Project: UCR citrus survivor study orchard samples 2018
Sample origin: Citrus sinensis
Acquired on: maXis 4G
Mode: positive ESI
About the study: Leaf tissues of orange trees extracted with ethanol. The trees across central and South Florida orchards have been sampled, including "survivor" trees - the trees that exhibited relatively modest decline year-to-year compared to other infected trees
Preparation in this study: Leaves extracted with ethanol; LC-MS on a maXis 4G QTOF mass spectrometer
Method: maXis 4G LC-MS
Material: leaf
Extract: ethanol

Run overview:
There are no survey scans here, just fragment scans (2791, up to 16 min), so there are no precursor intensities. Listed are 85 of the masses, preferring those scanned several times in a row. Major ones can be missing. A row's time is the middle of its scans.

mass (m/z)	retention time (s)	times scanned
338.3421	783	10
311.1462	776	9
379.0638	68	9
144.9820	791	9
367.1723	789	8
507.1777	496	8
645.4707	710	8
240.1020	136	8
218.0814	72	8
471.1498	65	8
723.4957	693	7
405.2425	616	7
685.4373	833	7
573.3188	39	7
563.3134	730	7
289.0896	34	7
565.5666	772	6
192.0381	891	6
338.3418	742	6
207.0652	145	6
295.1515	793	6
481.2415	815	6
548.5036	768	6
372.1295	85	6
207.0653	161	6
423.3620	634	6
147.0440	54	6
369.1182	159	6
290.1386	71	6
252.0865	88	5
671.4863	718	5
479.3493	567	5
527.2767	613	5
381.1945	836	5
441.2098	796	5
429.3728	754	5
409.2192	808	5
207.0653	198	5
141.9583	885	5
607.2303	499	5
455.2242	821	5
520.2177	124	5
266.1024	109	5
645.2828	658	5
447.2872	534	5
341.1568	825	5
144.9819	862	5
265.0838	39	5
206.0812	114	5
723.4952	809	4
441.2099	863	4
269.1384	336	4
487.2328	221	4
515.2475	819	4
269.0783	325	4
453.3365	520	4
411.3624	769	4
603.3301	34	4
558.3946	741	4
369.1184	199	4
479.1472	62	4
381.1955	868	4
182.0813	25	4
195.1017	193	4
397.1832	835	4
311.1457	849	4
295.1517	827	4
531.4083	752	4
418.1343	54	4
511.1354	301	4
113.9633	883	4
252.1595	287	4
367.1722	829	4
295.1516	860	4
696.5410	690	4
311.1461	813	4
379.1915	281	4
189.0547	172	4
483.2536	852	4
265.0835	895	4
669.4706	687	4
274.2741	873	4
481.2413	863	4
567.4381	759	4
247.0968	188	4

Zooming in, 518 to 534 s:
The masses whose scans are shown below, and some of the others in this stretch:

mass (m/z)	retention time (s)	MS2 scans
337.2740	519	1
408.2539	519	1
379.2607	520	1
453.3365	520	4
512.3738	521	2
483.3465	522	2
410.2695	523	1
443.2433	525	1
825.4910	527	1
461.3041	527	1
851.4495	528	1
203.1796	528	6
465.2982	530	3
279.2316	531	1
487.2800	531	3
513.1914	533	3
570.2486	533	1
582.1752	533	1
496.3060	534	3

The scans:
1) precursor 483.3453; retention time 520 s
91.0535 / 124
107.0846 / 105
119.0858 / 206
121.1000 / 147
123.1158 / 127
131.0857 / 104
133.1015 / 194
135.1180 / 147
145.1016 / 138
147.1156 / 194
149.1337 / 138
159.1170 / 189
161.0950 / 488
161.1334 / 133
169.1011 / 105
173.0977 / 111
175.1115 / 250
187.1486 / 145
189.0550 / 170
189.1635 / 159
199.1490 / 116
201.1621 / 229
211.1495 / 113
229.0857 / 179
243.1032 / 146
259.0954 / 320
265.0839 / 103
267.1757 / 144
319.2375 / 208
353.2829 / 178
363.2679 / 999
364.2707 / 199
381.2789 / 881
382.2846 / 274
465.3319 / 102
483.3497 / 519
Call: By mass alone: 159.1170 C12H15+, 145.1016 C11H13+, 133.1015 C10H13+, 119.0858 C9H11+, 91.0535 C7H7+. No confident formula. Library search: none.

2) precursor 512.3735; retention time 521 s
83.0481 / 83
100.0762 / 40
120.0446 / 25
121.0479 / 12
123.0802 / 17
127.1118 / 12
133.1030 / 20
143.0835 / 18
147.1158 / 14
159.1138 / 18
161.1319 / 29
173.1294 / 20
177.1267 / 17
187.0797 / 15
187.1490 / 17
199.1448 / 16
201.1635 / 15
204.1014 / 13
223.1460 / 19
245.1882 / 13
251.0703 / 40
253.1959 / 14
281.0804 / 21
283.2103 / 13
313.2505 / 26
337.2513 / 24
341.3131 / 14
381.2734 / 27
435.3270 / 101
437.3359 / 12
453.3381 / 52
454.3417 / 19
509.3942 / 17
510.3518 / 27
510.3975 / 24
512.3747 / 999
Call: Best ion formula, uncertain: C32H50NO4+.

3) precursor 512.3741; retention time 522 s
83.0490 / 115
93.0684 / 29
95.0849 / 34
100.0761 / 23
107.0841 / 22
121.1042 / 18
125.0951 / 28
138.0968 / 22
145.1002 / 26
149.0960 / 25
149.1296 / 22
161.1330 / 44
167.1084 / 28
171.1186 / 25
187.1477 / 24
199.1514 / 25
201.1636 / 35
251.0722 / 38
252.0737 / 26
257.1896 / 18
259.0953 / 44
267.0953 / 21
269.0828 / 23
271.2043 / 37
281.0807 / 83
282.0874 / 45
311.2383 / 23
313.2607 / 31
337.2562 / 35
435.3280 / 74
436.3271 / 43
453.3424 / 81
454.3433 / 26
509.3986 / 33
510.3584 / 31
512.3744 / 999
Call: Assigned product ions: 271.2043 C19H27O+, 259.0953 C15H15O4+, 201.1636 C15H21+, 161.1330 C12H17+, 95.0849 C7H11+, 83.0490 C5H7O+. Best ion formula, uncertain: C32H50NO4+.

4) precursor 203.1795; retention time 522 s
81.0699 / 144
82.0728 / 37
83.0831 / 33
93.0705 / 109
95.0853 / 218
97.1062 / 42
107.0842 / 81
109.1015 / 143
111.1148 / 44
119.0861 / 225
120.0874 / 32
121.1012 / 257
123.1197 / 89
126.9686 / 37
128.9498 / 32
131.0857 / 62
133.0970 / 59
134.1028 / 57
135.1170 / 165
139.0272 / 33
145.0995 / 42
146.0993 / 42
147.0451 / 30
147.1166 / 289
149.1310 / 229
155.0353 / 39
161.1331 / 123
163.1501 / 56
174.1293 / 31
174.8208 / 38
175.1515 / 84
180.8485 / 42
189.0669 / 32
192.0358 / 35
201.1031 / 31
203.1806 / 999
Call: Precursor loses C3H6 to 161.1331, C4H8 to 147.1166, C5H8 to 135.1170. By mass alone: 147.1166 C11H15+, 135.1170 C10H15+, 121.1012 C9H13+, 95.0853 C7H11+, 81.0699 C6H9+. No confident formula. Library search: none.

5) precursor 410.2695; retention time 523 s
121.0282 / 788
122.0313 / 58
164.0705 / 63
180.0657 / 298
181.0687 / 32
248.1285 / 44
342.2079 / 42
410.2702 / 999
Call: Peaks explained: 248.1285 C14H18NO3+, 180.0657 C9H10NO3+, 164.0705 C9H10NO2+, 121.0282 C7H5O2+. Best ion formula, uncertain: C26H36NO3+. (p = 0.81)

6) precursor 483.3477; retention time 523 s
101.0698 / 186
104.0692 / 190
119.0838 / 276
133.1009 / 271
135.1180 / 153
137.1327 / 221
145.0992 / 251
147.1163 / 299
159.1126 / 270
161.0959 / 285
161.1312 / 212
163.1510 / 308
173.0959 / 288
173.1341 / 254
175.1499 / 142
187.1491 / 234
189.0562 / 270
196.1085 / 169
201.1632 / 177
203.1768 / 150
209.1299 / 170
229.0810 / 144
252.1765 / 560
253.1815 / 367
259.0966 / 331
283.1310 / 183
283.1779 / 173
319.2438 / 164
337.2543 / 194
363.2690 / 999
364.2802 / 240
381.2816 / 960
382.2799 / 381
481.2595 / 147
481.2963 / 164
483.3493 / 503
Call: By mass alone: 159.1126 C7H15N2O2+, 147.1163 C11H15+, 137.1327 C10H17+, 133.1009 C10H13+. No confident formula. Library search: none.

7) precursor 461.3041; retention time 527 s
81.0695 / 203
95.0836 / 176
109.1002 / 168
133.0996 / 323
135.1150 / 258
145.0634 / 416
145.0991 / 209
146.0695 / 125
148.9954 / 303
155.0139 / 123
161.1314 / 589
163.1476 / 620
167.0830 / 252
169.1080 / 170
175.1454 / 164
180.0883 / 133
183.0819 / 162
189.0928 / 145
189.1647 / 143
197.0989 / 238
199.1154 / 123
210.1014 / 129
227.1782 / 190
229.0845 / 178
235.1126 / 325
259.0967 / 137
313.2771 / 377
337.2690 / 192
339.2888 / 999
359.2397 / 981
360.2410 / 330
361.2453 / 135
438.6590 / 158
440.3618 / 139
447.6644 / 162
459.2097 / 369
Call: By mass alone: 169.1080 C7H13N4O+, 163.1476 C12H19+, 109.1002 C8H13+, 81.0695 C6H9+. No confident formula. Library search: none.

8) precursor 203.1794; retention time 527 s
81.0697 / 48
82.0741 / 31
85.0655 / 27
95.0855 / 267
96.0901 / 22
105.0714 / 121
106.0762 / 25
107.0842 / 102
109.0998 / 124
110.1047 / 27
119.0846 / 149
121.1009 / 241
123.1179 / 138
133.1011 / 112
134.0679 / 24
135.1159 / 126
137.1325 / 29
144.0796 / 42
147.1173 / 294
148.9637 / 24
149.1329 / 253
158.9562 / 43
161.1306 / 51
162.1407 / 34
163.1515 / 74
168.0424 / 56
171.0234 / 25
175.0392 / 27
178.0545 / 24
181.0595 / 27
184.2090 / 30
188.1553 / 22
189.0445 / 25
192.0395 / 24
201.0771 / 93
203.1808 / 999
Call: Precursor loses C4H8 to 147.1173, C5H8 to 135.1159. By mass alone: 149.1329 C11H17+, 147.1173 C11H15+, 121.1009 C9H13+, 119.0846 C9H11+, 95.0855 C7H11+. Tentative formulas, best first: C15H23+ 0.82. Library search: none.

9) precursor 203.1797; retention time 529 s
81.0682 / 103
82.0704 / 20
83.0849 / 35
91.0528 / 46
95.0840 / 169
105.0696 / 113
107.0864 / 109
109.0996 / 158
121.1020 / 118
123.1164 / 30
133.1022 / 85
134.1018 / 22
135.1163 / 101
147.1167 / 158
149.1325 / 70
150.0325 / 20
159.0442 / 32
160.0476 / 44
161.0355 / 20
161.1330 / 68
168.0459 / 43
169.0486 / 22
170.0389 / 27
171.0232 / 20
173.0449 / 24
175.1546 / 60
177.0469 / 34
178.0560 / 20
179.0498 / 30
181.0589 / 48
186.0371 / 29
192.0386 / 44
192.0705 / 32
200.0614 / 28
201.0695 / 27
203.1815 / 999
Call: Precursor loses C3H6 to 161.1330, C4H8 to 147.1167, C5H8 to 135.1163. By mass alone: 149.1325 C11H17+, 147.1167 C11H15+, 135.1163 C10H15+, 105.0696 C8H9+, 83.0849 C6H11+. No confident formula. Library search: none.

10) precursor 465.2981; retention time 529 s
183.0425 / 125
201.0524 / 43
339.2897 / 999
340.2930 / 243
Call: Assigned product ions: 339.2897 C21H39O3+, 201.0524 C5H14O6P+. Likely formula C23H45O7P ([M+H]+, ion C23H46O7P+). (p = 0.99).
Possible structures for C23H45O7P [M+H]+ (probability):
  0.48 CCCCCCCCC=CCCCCCCCC(=O)OCC(O)COP(=O)(O)OCC
  0.19 CCCCCCCCC=CCCCCCCCC(=O)OCC(O)COP(=O)(OC)OC
  0.33 not listed

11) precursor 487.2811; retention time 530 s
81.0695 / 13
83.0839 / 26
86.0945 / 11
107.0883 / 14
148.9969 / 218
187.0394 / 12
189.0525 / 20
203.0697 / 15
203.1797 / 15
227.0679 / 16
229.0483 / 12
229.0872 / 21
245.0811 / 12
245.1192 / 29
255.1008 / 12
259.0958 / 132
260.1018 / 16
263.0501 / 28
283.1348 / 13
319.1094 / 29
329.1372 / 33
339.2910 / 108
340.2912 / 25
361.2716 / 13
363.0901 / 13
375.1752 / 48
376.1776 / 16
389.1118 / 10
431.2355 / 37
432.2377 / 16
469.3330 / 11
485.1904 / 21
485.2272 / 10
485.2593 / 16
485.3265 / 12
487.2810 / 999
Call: Comes out with scan 10, and together they fit one molecule, C23H45O7P, as [M+H]+ there and [M+Na]+ here. So this ion is probably C23H45NaO7P+.

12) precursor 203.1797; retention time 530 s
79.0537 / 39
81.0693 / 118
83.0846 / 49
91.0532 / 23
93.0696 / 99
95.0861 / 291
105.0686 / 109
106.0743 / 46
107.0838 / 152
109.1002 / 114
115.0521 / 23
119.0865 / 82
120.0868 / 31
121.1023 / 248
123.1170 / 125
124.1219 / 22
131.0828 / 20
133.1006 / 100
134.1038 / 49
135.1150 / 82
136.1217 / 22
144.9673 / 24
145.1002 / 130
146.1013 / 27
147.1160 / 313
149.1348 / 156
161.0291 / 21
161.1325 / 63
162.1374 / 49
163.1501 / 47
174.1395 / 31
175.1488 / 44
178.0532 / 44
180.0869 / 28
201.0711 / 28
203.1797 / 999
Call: Precursor loses C2H4 to 175.1488, C3H6 to 161.1325, C4H8 to 147.1160. Ion formula C15H23+; adduct and structure open. A better scan would help confirm this. (p = 0.98)

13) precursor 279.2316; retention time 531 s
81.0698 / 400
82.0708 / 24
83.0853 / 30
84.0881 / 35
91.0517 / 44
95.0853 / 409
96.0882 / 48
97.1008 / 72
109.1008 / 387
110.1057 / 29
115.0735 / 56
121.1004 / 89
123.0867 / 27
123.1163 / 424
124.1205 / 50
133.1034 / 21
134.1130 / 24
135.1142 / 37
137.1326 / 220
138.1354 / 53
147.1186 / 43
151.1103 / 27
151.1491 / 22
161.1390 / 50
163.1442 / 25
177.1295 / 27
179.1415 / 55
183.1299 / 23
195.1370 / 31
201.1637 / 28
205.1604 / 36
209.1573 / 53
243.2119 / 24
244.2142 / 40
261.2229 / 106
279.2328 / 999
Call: Likely formula C18H30O2 ([M+H]+, ion C18H31O2+). (p = 0.74) Likely class: Fatty Acyls.

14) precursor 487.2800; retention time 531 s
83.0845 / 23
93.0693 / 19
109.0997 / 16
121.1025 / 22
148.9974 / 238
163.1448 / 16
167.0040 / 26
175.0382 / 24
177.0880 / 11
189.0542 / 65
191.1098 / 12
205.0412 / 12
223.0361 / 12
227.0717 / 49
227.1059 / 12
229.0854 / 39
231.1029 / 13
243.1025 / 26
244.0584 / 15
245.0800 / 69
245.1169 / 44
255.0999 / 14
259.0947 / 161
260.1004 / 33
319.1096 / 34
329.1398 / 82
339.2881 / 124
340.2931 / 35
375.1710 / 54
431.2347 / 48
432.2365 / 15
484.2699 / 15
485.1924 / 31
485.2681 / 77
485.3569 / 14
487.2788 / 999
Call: Appears at about the same time as scan 10, and together they fit one molecule, C23H45O7P, as [M+H]+ there and [M+Na]+ here. That would make the ion C23H45NaO7P+.
Possible structures for C23H45O7P [M+Na]+ (probability):
  0.37 CCCCCCCCC=CCCCCCCCC(=O)OCC(O)COP(=O)(O)OCC
  0.20 CCCCCCCCC=CCCCCCCCC(=O)OCC(O)COP(=O)(OC)OC
  0.43 not listed

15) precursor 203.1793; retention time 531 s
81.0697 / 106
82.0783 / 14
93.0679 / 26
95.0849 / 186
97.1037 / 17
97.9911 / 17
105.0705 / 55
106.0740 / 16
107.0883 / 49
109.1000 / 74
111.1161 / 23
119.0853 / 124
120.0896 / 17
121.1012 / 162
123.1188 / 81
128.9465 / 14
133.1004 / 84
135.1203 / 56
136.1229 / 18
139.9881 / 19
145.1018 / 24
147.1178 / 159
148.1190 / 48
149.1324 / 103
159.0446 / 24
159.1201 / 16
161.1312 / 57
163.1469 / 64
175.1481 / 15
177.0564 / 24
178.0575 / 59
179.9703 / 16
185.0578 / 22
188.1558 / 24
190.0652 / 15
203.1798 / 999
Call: Ion formula C15H23+; adduct and structure open. (p = 1.00)

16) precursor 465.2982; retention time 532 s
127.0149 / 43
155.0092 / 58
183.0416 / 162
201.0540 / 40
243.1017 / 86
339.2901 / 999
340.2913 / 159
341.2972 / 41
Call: Assigned product ions: 339.2901 C21H39O3+, 183.0416 C5H12O5P+. Likely formula C23H45O7P ([M+H]+, ion C23H46O7P+). (p = 0.98).
Possible structures for C23H45O7P [M+H]+ (probability):
  0.48 CCCCCCCCC=CCCCCCCCC(=O)OCC(O)COP(=O)(O)OCC
  0.19 CCCCCCCCC=CCCCCCCCC(=O)OCC(O)COP(=O)(OC)OC
  0.33 not listed

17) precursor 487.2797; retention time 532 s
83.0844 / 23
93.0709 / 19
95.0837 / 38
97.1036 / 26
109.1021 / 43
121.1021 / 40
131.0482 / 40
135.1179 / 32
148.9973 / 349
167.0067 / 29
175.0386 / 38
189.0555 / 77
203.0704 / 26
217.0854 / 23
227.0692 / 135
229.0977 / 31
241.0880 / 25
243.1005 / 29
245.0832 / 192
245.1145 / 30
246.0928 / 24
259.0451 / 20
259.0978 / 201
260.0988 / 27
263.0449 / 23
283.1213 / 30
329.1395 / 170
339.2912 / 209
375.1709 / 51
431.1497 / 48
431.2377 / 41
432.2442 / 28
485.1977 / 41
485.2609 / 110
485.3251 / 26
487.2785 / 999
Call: Elutes with scan 10, and the two masses fit one molecule, C23H45O7P, as [M+H]+ there and [M+Na]+ here. So this ion is probably C23H45NaO7P+.

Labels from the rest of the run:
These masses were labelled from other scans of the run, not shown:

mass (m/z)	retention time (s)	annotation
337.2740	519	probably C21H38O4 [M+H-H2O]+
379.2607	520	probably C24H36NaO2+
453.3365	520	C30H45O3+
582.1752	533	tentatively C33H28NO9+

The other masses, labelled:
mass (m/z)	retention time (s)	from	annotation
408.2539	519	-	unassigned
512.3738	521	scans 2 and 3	tentatively C32H50NO4+
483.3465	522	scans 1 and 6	unassigned
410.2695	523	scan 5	tentatively C26H36NO3+
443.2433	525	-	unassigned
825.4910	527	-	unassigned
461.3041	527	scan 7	unassigned
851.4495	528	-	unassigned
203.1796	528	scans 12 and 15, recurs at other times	probably C15H23+ (perhaps background, or a peak's tail)
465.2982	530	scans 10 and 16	probably C23H45O7P [M+H]+
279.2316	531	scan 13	probably C18H30O2 [M+H]+
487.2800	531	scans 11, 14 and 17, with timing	probably [M+Na]+ of the molecule that gives 465.2982 (C23H45O7P)
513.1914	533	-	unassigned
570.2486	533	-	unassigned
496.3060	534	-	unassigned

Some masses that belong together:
- At 530 s, 2 masses probably come from one molecule, C23H45O7P: 465.2982 [M+H]+ and 487.2800 [M+Na]+.